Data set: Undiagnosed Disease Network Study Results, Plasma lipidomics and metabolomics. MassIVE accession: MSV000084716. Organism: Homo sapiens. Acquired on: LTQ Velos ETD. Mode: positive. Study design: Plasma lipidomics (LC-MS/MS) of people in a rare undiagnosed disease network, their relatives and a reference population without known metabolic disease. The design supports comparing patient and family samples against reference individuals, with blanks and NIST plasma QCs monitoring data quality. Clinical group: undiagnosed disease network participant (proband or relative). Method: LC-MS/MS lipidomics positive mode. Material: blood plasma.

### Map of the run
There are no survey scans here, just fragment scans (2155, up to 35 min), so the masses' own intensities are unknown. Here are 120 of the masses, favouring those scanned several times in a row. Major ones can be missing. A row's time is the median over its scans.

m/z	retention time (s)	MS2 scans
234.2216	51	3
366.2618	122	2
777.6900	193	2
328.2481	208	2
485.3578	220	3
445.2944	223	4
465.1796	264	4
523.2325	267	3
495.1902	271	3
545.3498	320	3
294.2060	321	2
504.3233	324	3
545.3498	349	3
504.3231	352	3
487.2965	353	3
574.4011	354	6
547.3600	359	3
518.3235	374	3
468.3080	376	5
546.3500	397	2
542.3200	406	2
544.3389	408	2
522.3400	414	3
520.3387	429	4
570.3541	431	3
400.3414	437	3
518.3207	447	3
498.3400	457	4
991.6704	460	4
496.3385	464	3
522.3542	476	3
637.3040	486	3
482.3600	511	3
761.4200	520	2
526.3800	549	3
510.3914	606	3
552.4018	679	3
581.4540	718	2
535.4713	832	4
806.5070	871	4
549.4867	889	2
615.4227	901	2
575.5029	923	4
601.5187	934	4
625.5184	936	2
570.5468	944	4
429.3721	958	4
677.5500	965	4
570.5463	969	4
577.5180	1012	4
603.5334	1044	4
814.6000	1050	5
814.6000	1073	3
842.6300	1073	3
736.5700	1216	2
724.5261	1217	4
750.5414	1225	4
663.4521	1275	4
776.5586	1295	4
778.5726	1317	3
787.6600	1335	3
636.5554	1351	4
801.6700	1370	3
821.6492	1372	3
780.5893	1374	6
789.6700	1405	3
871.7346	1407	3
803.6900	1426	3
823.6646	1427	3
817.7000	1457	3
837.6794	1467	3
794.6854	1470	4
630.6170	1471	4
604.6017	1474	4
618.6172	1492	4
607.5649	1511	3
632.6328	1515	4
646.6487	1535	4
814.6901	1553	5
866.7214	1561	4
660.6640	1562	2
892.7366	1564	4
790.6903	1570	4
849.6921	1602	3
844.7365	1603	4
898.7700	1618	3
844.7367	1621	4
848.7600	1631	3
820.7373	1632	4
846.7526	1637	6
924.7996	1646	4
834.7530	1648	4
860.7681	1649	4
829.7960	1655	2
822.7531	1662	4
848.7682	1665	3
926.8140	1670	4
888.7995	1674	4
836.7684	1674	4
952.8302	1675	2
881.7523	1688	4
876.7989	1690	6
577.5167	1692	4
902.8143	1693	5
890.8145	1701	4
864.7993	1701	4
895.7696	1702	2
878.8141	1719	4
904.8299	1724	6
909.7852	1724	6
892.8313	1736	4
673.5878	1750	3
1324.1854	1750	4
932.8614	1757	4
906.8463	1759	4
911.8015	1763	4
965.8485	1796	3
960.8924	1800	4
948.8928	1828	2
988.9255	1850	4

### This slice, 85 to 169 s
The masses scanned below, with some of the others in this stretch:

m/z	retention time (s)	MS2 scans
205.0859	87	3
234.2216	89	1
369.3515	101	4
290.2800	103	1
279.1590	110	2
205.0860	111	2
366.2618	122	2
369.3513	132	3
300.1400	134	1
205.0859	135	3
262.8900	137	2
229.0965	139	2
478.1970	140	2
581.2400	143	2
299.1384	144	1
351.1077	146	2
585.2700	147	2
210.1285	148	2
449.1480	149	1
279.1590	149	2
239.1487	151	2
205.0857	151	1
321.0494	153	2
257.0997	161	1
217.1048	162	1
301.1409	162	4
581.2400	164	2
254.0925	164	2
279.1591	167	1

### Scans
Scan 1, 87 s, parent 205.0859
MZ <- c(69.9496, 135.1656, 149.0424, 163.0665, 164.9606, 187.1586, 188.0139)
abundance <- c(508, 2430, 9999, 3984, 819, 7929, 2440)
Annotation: Reads as siloxane background ion. This scan alone may not settle the call. (p = 0.93)

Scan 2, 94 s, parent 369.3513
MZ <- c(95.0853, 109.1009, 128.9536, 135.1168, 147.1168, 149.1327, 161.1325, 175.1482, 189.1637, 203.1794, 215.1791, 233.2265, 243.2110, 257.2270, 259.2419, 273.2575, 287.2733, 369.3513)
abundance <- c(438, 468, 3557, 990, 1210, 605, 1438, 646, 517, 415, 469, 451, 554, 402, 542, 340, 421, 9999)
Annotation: Tentatively Cholesterol, CC(C)CCCC(C)C1CCC2C3CC=C4CC(O)CCC4(C)C3CCC12C (C27H46O, [M+H-H2O]+). (p = 0.60). Class: Steroids and steroid derivatives.
Structure candidates for C27H46O [M+H-H2O]+, most likely first:
Cholesterol, CC(C)CCCC(C)C1CCC2C3CC=C4CC(O)CCC4(C)C3CCC12C 0.60
other 0.40

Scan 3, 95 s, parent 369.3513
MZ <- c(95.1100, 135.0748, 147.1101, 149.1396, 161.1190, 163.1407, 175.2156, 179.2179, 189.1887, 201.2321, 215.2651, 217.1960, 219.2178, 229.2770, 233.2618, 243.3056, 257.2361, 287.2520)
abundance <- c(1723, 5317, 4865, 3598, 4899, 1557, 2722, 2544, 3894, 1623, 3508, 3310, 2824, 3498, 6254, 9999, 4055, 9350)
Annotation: Ion formula C27H45+; adduct and structure open. This scan alone may not settle the call. Much of the strong signal is not assigned to this ion.

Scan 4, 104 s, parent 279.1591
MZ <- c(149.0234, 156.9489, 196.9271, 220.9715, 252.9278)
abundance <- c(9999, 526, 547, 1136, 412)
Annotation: C16H23O4+; most likely C16H22O4 as [M+H]+. No structure assigned. (p = 0.95) Class: Benzene and substituted derivatives.

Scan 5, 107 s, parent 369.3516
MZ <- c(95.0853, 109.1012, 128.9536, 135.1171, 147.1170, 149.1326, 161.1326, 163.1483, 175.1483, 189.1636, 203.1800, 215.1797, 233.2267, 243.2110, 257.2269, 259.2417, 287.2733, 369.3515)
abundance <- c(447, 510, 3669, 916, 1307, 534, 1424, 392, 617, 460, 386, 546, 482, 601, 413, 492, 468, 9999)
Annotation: Fragment formulas: 161.1326 C12H17+, 147.1170 C11H15+, 135.1171 C10H15+. Tentatively Cholesterol, CC(C)CCCC(C)C1CCC2C3CC=C4CC(O)CCC4(C)C3CCC12C (C27H46O, [M+H-H2O]+). (p = 0.59). Class: Steroids and steroid derivatives.
Structure candidates for C27H46O [M+H-H2O]+, most likely first:
Cholesterol, CC(C)CCCC(C)C1CCC2C3CC=C4CC(O)CCC4(C)C3CCC12C 0.59
other 0.41

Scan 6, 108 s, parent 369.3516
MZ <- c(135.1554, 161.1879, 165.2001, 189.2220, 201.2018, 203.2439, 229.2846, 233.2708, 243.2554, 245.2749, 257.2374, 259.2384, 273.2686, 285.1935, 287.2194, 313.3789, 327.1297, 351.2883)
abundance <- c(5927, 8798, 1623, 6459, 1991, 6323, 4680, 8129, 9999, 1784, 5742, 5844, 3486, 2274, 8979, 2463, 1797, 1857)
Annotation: Ion formula C27H45+; adduct and structure open. This scan alone may not settle the call. Much of the strong signal is not assigned to this ion.

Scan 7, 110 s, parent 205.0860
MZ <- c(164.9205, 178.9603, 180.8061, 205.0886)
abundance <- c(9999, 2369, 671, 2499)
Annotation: Reads as inorganic or metal-containing ion. This scan alone may not settle the call. (p = 0.78)

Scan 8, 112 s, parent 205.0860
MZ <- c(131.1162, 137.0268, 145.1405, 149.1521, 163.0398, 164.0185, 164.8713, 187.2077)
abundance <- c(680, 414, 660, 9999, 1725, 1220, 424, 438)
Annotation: Losses from the precursor: C3H6 to 163.0398. Best ion formula, uncertain: C12H13O3+. This scan alone may not settle the call. Much of the strong signal is not assigned to this ion.

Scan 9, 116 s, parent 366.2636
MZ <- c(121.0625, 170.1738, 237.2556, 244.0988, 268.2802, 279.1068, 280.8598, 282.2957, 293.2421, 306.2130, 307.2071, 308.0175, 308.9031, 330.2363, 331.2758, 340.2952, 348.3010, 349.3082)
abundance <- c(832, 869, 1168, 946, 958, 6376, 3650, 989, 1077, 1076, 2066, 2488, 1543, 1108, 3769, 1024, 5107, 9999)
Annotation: Best ion formula, uncertain: C21H36NO4+. This scan alone may not settle the call. Much of the strong signal is not assigned to this ion.

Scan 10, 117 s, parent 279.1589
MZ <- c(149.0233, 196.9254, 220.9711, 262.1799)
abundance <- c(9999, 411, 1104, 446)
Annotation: C16H23O4+; most likely C16H22O4 as [M+H]+. No structure assigned. (p = 0.96) Class: Benzene and substituted derivatives.

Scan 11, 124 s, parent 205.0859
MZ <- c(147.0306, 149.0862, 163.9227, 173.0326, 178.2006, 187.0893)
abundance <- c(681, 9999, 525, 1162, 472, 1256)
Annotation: Best ion formula, uncertain: C12H13O3+. This scan alone may not settle the call. Much of the strong signal is not assigned to this ion.

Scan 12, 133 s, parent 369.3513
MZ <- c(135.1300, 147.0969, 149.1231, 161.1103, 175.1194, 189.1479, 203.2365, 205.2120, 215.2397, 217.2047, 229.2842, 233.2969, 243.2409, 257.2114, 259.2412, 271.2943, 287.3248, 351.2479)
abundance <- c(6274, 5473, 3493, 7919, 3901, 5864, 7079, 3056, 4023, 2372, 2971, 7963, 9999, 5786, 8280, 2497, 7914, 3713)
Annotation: Ion formula C27H45+; adduct and structure open. This scan alone may not settle the call. Much of the strong signal is not assigned to this ion.

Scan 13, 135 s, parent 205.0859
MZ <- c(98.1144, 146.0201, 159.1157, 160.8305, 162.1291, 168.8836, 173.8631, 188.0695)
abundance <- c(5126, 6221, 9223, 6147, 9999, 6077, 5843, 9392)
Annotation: Best ion formula, uncertain: C12H13O3+. This scan alone may not settle the call.

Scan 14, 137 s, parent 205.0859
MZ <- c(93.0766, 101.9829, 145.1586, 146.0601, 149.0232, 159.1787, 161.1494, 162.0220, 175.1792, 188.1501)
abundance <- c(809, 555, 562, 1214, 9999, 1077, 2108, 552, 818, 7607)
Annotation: Losses from the precursor: C4H8 to 149.0232. Best ion formula, uncertain: C12H13O3+. This scan alone may not settle the call. Much of the strong signal is not assigned to this ion.

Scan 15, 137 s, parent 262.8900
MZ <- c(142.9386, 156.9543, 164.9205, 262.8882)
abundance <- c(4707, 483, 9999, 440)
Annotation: Reads as inorganic or metal-containing ion. (p = 0.80)

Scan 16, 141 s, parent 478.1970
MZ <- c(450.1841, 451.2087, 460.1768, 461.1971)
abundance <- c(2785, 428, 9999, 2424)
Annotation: Ion formula C26H28N3O6+; adduct and structure open. This scan alone may not settle the call. Much of the strong signal is not assigned to this ion.

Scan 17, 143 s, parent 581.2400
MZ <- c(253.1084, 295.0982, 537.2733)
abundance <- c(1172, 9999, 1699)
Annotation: Best ion formula, uncertain: C33H33N4O6+. (p = 0.73) Class: Tetrapyrroles and derivatives. This scan alone may not settle the call.

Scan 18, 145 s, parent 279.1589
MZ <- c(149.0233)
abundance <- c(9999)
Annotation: C16H23O4+; most likely C16H22O4 as [M+H]+. No structure assigned. (p = 0.72). Class: Benzene and substituted derivatives. This scan alone may not settle the call.
Structure candidates for C16H22O4 [M+H]+, most likely first:
Dibutyl phthalate, CCCCOC(=O)c1ccccc1C(=O)OCCCC 0.25
Diisobutyl phthalate, CC(C)COC(=O)c1ccccc1C(=O)OCC(C)C 0.07
Octyl hydrogen phthalate, CCCCCCCCOC(=O)c1ccccc1C(=O)O 0.06
other 0.62

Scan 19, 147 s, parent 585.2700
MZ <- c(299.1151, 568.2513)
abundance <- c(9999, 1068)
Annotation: Best ion formula, uncertain: C33H37N4O6+. (p = 0.71)

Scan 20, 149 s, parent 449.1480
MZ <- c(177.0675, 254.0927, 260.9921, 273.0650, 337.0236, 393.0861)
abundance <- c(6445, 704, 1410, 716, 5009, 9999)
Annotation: Losses from the precursor: C4H8 to 393.0861. Formula: undetermined. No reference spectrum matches.

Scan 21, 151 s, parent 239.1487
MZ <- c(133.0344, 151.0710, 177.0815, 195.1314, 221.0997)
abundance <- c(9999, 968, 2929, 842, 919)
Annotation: Ion formula C10H23O6+; adduct and structure open. This scan alone may not settle the call. Much of the strong signal is not assigned to this ion.

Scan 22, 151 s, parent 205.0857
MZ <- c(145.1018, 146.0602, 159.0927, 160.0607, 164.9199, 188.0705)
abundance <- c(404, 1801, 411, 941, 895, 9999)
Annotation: Best ion formula, uncertain: C12H13O3+. This scan alone may not settle the call.

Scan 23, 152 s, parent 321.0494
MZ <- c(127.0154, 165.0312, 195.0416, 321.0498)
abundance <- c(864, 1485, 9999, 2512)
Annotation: Ranked ion formulas (unconfirmed): C8H19O9P2+, score 0.75; C14H15ClNaO5+, score 0.12. If right, neutral C8H18O9P2, [M+H]+. Assuming C8H19O9P2+: assigned ions: 195.0416 C6H12O5P+, 165.0312 C5H10O4P+, 127.0154 C2H8O4P+. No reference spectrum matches.

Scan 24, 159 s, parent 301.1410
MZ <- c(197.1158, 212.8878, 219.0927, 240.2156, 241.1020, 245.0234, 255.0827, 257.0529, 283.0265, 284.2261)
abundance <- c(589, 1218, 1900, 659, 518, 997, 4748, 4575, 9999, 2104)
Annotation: Best ion formula, uncertain: C16H22NaO4+. This scan alone may not settle the call. Much of the strong signal is not assigned to this ion.

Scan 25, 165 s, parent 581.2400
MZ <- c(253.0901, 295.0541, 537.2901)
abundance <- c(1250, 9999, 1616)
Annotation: Best ion formula, uncertain: C33H33N4O6+. This scan alone may not settle the call. (p = 0.60)

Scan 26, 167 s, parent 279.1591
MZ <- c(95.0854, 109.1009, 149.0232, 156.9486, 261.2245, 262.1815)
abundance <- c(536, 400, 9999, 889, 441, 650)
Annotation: C16H23O4+; most likely C16H22O4 as [M+H]+. No structure assigned. (p = 0.89) Class: Benzene and substituted derivatives. This scan alone may not settle the call.

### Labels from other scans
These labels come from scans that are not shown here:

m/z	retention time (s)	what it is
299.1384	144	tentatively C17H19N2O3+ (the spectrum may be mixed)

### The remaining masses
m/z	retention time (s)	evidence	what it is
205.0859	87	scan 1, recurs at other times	probably a siloxane background ion (perhaps background, or a peak's tail)
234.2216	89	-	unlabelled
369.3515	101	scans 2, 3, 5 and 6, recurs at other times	tentatively Cholesterol, C27H46O [M+H-H2O]+ (perhaps background, or a peak's tail)
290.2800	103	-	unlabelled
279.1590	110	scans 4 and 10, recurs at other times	probably C16H22O4 [M+H]+ (perhaps background, or a peak's tail)
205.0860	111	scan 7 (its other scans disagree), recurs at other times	probably an inorganic or metal-containing ion (perhaps background, or a peak's tail)
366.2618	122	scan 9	tentatively C21H36NO4+ (the spectrum may be mixed)
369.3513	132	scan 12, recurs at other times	probably C27H45+ (the spectrum may be mixed) (perhaps background, or a peak's tail)
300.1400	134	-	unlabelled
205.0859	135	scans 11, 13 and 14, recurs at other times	tentatively C12H13O3+ (the spectrum may be mixed) (perhaps background, or a peak's tail)
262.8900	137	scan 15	probably an inorganic or metal-containing ion
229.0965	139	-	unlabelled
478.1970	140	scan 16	probably C26H28N3O6+ (the spectrum may be mixed)
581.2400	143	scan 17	tentatively C33H33N4O6+
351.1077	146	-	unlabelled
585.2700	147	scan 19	tentatively C33H37N4O6+
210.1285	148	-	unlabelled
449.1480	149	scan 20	unlabelled
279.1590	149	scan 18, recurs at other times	probably C16H22O4 [M+H]+ (perhaps background, or a peak's tail)
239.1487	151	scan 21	probably C10H23O6+ (the spectrum may be mixed)
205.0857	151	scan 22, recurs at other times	tentatively C12H13O3+ (perhaps background, or a peak's tail)
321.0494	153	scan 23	unlabelled
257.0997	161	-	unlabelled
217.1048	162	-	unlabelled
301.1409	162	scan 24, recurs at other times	tentatively C16H22NaO4+ (the spectrum may be mixed) (perhaps background, or a peak's tail)
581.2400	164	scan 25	tentatively C33H33N4O6+
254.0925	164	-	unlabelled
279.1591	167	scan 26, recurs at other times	probably C16H22O4 [M+H]+ (perhaps background, or a peak's tail)